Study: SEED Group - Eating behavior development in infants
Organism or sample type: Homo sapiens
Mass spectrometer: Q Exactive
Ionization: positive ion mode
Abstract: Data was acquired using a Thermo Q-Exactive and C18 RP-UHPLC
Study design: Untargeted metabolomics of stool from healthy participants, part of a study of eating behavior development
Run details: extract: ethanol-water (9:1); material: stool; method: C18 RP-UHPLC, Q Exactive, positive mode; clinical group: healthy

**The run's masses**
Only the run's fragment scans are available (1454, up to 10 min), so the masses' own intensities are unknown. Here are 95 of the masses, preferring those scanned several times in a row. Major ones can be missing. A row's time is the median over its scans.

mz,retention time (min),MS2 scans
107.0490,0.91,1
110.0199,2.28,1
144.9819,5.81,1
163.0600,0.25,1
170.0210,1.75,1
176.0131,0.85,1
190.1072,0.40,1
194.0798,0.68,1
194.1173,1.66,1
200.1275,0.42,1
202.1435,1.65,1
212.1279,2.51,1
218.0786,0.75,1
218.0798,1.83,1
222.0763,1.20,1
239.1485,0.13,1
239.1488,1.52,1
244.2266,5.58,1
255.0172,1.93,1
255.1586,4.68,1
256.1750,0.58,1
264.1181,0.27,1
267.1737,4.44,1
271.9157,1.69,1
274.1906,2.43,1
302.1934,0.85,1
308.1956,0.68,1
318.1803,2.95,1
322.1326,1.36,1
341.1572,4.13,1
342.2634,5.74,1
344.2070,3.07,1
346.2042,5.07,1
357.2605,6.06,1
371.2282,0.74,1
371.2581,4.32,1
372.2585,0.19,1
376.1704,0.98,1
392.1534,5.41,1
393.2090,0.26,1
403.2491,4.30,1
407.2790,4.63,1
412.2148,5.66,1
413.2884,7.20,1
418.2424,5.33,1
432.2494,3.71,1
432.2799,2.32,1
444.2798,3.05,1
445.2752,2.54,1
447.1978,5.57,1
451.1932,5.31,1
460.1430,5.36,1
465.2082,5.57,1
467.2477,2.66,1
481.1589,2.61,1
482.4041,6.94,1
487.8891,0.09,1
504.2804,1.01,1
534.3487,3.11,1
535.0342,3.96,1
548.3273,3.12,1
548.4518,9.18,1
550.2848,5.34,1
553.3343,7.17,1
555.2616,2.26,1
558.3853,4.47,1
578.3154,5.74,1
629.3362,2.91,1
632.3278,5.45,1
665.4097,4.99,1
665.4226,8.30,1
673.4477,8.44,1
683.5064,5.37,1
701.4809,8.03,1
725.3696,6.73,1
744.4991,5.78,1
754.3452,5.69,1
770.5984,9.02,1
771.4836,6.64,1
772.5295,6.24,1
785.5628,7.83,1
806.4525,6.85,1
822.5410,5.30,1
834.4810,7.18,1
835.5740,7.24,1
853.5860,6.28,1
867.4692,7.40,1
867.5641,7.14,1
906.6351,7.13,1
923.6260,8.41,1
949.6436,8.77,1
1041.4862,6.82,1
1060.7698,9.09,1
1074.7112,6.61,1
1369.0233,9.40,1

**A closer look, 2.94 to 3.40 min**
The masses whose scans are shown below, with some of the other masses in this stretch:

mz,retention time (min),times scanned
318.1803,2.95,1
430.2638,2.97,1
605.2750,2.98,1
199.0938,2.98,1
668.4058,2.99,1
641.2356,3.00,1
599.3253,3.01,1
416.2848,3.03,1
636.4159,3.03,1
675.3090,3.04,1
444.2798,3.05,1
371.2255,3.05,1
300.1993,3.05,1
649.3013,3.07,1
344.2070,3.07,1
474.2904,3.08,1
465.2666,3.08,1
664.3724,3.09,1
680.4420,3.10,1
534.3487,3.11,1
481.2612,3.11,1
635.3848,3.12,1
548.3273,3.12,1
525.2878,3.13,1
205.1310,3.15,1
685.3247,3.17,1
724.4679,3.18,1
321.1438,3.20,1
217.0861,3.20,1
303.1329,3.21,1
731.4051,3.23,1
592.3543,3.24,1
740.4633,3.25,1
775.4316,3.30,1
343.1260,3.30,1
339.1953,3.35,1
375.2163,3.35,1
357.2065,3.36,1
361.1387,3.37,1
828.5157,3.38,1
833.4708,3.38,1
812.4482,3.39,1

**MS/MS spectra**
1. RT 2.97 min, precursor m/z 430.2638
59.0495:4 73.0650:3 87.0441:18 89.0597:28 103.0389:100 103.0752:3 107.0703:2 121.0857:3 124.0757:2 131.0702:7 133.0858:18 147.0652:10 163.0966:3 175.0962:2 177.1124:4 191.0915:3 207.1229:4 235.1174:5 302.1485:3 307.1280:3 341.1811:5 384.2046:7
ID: Tentatively CCOC(=O)COCCOCCOCCOCCOCCOCCOCCO (C18H36O10, [M+NH4]+).
Structure candidates for C18H36O10 [M+NH4]+, most likely first: CCOC(=O)COCCOCCOCCOCCOCCOCCOCCO 68%; COC(=O)CCOCCOCCOCCOCCOCCOCCOCCO 5%; other 27%

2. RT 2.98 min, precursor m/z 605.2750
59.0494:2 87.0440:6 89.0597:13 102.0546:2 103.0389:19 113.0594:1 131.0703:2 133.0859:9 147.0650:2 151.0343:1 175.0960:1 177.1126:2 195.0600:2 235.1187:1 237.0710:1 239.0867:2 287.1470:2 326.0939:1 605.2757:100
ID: Low-mass fragments fit 131.0703 C6H11O3+, 103.0389 C4H7O3+, 102.0546 C4H8NO2+, 89.0597 C4H9O2+, 87.0440 C4H7O2+. Often a marker: 89.0597 (polyethylene glycol unit); isomers are possible.

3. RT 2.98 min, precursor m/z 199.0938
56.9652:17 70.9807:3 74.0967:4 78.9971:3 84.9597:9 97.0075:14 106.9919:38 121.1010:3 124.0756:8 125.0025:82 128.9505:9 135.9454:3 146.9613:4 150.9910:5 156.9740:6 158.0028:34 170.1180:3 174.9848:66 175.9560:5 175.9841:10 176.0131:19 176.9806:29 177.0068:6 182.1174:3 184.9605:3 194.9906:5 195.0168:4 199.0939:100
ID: Ion formula probably C8H16NaO4+. Some main peaks are unassigned, so the spectrum may be mixed.

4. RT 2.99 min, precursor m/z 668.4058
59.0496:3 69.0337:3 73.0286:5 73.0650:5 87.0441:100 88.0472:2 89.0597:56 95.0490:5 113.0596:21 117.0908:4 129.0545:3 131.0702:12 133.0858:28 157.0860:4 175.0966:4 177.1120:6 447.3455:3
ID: Ion formula probably C28H62NO16+. Another ion of the same compound would help confirm this.

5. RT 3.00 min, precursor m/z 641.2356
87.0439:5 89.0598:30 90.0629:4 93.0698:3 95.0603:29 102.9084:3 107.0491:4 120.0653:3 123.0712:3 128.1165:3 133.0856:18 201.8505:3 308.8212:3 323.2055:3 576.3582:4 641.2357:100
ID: Low-mass fragments fit 107.0491 C7H7O+, 95.0603 C5H7N2+, 93.0698 C7H9+, 89.0598 C4H9O2+, 87.0439 C4H7O2+. Often a marker: 89.0598 (polyethylene glycol unit); isomers are possible.

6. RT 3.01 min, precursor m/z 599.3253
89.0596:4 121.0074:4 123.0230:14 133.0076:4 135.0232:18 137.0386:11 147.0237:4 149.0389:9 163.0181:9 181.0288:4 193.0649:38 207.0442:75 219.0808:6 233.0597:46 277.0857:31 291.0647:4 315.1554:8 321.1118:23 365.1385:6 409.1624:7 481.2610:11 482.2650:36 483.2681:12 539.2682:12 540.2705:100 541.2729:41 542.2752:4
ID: Ion formula probably C25H52NaO14+. Another ion of the same compound would help confirm this.

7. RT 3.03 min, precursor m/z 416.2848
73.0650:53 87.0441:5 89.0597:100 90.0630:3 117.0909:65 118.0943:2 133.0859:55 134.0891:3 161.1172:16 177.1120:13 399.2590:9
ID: [M+NH4]+ of C18H38O9, probably 3,6,9,12,15,18,21,24-octaoxahexacosan-1-ol, CCOCCOCCOCCOCCOCCOCCOCCOCCO. Class: Organooxygen compounds.
Structure candidates for C18H38O9 [M+NH4]+, most likely first: 3,6,9,12,15,18,21,24-octaoxahexacosan-1-ol, CCOCCOCCOCCOCCOCCOCCOCCOCCO 74%; other 26%

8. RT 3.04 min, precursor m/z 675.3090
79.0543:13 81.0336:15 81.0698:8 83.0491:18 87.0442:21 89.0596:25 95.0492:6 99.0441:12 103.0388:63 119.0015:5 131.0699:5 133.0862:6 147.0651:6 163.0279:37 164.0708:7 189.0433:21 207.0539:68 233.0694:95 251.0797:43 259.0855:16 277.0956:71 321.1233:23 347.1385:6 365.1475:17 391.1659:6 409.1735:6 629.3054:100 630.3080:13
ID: Precursor loses CH2O2 to 629.3054. Low-mass fragments fit 103.0388 C4H7O3+, 89.0596 C4H9O2+, 87.0442 C4H7O2+, 83.0491 C5H7O+, 81.0336 C5H5O+. Often a marker: 89.0596 (polyethylene glycol unit); isomers are possible.

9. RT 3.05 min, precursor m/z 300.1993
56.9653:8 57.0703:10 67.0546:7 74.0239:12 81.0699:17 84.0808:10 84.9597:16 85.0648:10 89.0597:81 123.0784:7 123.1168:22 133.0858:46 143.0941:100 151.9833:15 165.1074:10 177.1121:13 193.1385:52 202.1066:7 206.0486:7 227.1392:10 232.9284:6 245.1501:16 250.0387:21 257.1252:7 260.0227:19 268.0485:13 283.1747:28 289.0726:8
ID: Low-mass fragments fit 123.1168 C9H15+, 89.0597 C4H9O2+, 81.0699 C6H9+, 74.0239 C2H4NO2+, 57.0703 C4H9+. Often a marker: 89.0597 (polyethylene glycol unit); isomers are possible.

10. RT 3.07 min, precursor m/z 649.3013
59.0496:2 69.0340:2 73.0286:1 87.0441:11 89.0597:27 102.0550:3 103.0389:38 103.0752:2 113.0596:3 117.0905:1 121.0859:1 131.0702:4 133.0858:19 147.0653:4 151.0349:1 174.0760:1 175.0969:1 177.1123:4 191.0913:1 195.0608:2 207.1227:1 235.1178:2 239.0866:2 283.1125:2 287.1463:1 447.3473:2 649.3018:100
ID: Low-mass fragments fit 147.0653 C6H11O4+, 131.0702 C6H11O3+, 103.0389 C4H7O3+, 89.0597 C4H9O2+, 87.0441 C4H7O2+. Often a marker: 89.0597 (polyethylene glycol unit); isomers are possible. Tentative formulas, best first: C25H49N2O17+ 0.35.

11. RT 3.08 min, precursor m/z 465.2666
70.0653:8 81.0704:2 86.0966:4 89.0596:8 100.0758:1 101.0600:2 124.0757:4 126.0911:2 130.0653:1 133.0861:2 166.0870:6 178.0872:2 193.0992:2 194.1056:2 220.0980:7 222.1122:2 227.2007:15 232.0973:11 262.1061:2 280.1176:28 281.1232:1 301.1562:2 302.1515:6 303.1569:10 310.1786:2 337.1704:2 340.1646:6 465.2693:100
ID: Ion formula probably C21H38N4NaO6+. Another ion of the same compound would help confirm this.

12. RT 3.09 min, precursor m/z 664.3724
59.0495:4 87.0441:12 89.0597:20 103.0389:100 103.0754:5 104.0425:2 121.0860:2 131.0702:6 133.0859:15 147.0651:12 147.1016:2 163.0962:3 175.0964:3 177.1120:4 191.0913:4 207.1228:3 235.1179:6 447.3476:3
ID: Peaks explained: 235.1179 C10H19O6+, 147.0651 C6H11O4+, 131.0702 C6H11O3+, 103.0389 C4H7O3+, 89.0597 C4H9O2+, 87.0441 C4H7O2+. Likely formula C28H54O16 ([M+NH4]+, ion C28H58NO16+). Class: Carboxylic acids and derivatives.
Structure candidates for C28H54O16 [M+NH4]+, most likely first: COC(=O)CCOCCOCCOCCOCCOCCOCCOCCOCCOCCOCCOCCOCC(=O)O 23%; CC(=O)OCCOCCOCCOCCOCCOCCOCCOCCOCCOCCOCCOCCOCC(=O)O 11%; COC(=O)COCCOCCOCCOCCOCCOCCOCCOCCOCCOCCOCCOCC(=O)OC 9%; COC(=O)CCOCCOCCOCCOCCOCCOCCOCCOCCOCCOCCOCCOC(=O)OC (in silico) 3%; other 54%

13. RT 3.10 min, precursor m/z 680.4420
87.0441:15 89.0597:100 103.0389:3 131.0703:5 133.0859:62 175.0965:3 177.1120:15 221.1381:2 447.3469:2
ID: Likely formula C30H62O15 ([M+NH4]+, ion C30H66NO15+). Class: Organooxygen compounds.
Structure candidates for C30H62O15 [M+NH4]+, most likely first: CCOCCOCCOCCOCCOCCOCCOCCOCCOCCOCCOCCOCCOCCOCCO 43%; OCCOCCOCCOCCOCCOCCOCCCCOCCOCCOCCOCCOCCOCCOCCO 17%; other 40%

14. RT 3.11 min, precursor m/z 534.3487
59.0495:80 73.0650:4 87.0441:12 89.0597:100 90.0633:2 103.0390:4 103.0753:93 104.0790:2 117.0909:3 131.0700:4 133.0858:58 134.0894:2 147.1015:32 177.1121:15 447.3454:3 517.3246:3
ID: [M+NH4]+ of C23H48O12, probably COCCOCCOCCOCCOCCOCCOCCOCCOCCOCCOCCO.
Structure candidates for C23H48O12 [M+NH4]+, most likely first: COCCOCCOCCOCCOCCOCCOCCOCCOCCOCCOCCO 72%; other 28%

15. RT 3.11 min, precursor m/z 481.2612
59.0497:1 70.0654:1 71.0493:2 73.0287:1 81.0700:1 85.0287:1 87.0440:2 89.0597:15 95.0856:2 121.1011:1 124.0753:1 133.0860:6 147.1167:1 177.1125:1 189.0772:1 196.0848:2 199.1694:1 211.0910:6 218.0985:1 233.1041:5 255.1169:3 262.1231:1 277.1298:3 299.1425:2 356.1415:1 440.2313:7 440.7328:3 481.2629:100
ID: Ion formula probably C20H42NaO11+. This scan alone may not settle the call.

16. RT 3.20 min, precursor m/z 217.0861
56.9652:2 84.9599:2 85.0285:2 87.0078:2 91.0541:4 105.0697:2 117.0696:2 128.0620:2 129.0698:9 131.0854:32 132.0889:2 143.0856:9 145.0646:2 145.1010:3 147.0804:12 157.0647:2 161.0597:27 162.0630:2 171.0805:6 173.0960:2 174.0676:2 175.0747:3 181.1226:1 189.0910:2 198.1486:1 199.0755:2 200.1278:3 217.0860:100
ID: Peaks explained: 161.0597 C10H9O2+, 131.0854 C10H11+. Ion formula C13H13O3+; adduct and structure open.

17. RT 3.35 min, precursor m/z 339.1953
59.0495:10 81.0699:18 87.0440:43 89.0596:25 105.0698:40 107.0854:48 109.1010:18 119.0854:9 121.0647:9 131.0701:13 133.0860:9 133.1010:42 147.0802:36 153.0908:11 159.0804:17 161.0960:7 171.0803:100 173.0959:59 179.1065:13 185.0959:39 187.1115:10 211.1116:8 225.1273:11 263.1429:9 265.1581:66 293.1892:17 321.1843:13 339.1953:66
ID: Ion formula C22H27O3+; adduct and structure open.

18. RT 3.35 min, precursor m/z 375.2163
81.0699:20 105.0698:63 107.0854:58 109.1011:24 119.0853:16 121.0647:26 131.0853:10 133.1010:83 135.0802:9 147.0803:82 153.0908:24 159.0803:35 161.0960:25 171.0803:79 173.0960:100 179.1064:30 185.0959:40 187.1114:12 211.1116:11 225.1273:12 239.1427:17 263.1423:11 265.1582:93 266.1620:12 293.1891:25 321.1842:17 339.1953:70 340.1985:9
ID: Peaks explained: 339.1953 C22H27O3+, 265.1582 C19H21O+, 173.0960 C12H13O+, 171.0803 C12H11O+, 147.0803 C10H11O+, 105.0698 C8H9+. Level 3: related to the [M+H]+ ion of prednisolone, CC12C=CC(=O)C=C1CCC1C2C(O)CC2(C)C1CCC2(O)C(=O)CO, with +CH2 (+14.0157 Da). 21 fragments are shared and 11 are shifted. So [M+H]+ of C22H30O5. The scaffold is a hypothesis.

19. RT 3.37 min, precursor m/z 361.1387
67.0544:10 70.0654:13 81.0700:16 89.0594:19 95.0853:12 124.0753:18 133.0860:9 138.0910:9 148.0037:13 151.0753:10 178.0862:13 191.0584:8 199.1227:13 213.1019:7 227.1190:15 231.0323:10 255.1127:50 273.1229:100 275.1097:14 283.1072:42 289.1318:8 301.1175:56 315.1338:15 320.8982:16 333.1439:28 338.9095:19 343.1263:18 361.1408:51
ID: Assigned ions: 301.1175 C16H17N2O4+, 273.1229 C15H17N2O3+, 255.1127 C15H15N2O2+. Likely formula C18H20N2O6 ([M+H]+, ion C18H21N2O6+).

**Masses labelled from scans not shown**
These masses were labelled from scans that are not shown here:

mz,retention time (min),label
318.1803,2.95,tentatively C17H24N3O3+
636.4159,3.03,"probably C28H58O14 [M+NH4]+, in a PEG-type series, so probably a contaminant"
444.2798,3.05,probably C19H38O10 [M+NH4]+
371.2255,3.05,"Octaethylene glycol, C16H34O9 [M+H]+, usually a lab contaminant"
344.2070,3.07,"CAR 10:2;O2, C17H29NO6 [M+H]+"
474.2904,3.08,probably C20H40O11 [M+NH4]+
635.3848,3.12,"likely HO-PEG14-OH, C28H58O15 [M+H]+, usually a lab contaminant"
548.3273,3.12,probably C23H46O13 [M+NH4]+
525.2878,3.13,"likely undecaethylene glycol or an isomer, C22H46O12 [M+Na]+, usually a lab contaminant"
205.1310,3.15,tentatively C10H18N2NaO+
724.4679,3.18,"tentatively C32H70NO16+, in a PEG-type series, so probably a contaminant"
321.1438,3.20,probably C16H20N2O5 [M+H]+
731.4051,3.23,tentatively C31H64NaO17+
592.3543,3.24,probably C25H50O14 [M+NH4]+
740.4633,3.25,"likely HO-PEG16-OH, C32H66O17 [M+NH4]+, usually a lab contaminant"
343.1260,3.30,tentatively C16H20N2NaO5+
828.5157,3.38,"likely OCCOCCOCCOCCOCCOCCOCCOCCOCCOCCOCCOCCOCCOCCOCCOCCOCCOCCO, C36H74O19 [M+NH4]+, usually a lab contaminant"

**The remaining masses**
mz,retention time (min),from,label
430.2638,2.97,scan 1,"tentatively CCOC(=O)COCCOCCOCCOCCOCCOCCOCCO, C18H36O10 [M+NH4]+, usually a lab contaminant"
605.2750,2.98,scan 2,unassigned
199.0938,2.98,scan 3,tentatively C8H16NaO4+ (the spectrum may be mixed)
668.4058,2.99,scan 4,"tentatively C28H62NO16+, in a PEG-type series, so probably a contaminant"
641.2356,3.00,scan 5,unassigned
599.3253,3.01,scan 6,tentatively C25H52NaO14+
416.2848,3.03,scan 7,"likely 3,6,9,12,15,18,21,24-octaoxahexacosan-1-ol, C18H38O9 [M+NH4]+, usually a lab contaminant"
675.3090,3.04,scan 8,unassigned
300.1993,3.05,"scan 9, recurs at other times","unassigned (perhaps background, or a peak's tail)"
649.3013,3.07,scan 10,unassigned
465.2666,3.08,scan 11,tentatively C21H38N4NaO6+
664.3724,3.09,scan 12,probably C28H54O16 [M+NH4]+
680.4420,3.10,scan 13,"probably C30H62O15 [M+NH4]+, in a PEG-type series, so probably a contaminant"
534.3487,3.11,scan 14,"likely COCCOCCOCCOCCOCCOCCOCCOCCOCCOCCOCCO, C23H48O12 [M+NH4]+, usually a lab contaminant"
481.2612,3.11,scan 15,tentatively C20H42NaO11+
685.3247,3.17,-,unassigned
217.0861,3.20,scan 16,C13H13O3+
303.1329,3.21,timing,probably [M+H-H2O]+ of the molecule that gives 321.1438 (C16H20N2O5)
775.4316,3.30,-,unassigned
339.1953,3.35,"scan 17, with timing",probably [M+H-2H2O]+ of the molecule that gives 375.2163 (C22H30O5)
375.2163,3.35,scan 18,probably C22H30O5 [M+H]+
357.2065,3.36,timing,probably [M+H-H2O]+ of the molecule that gives 375.2163 (C22H30O5)
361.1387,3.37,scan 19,probably C18H20N2O6 [M+H]+
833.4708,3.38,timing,"probably [M+Na]+ of the molecule that gives 828.5157 (C36H74O19), usually a lab contaminant"
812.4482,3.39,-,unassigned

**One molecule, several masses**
- At 3.20 min, 2 masses probably come from one molecule, C16H20N2O5: 321.1438 [M+H]+ and 303.1329 [M+H-H2O]+.
- At 3.35 min, 3 masses probably come from one molecule, C22H30O5: 375.2163 [M+H]+, 357.2065 [M+H-H2O]+ and 339.1953 [M+H-2H2O]+.
- At 3.38 min, 2 masses probably come from one molecule, likely OCCOCCOCCOCCOCCOCCOCCOCCOCCOCCOCCOCCOCCOCCOCCOCCOCCOCCO (C36H74O19), usually a lab contaminant: 828.5157 [M+NH4]+ and 833.4708 [M+Na]+.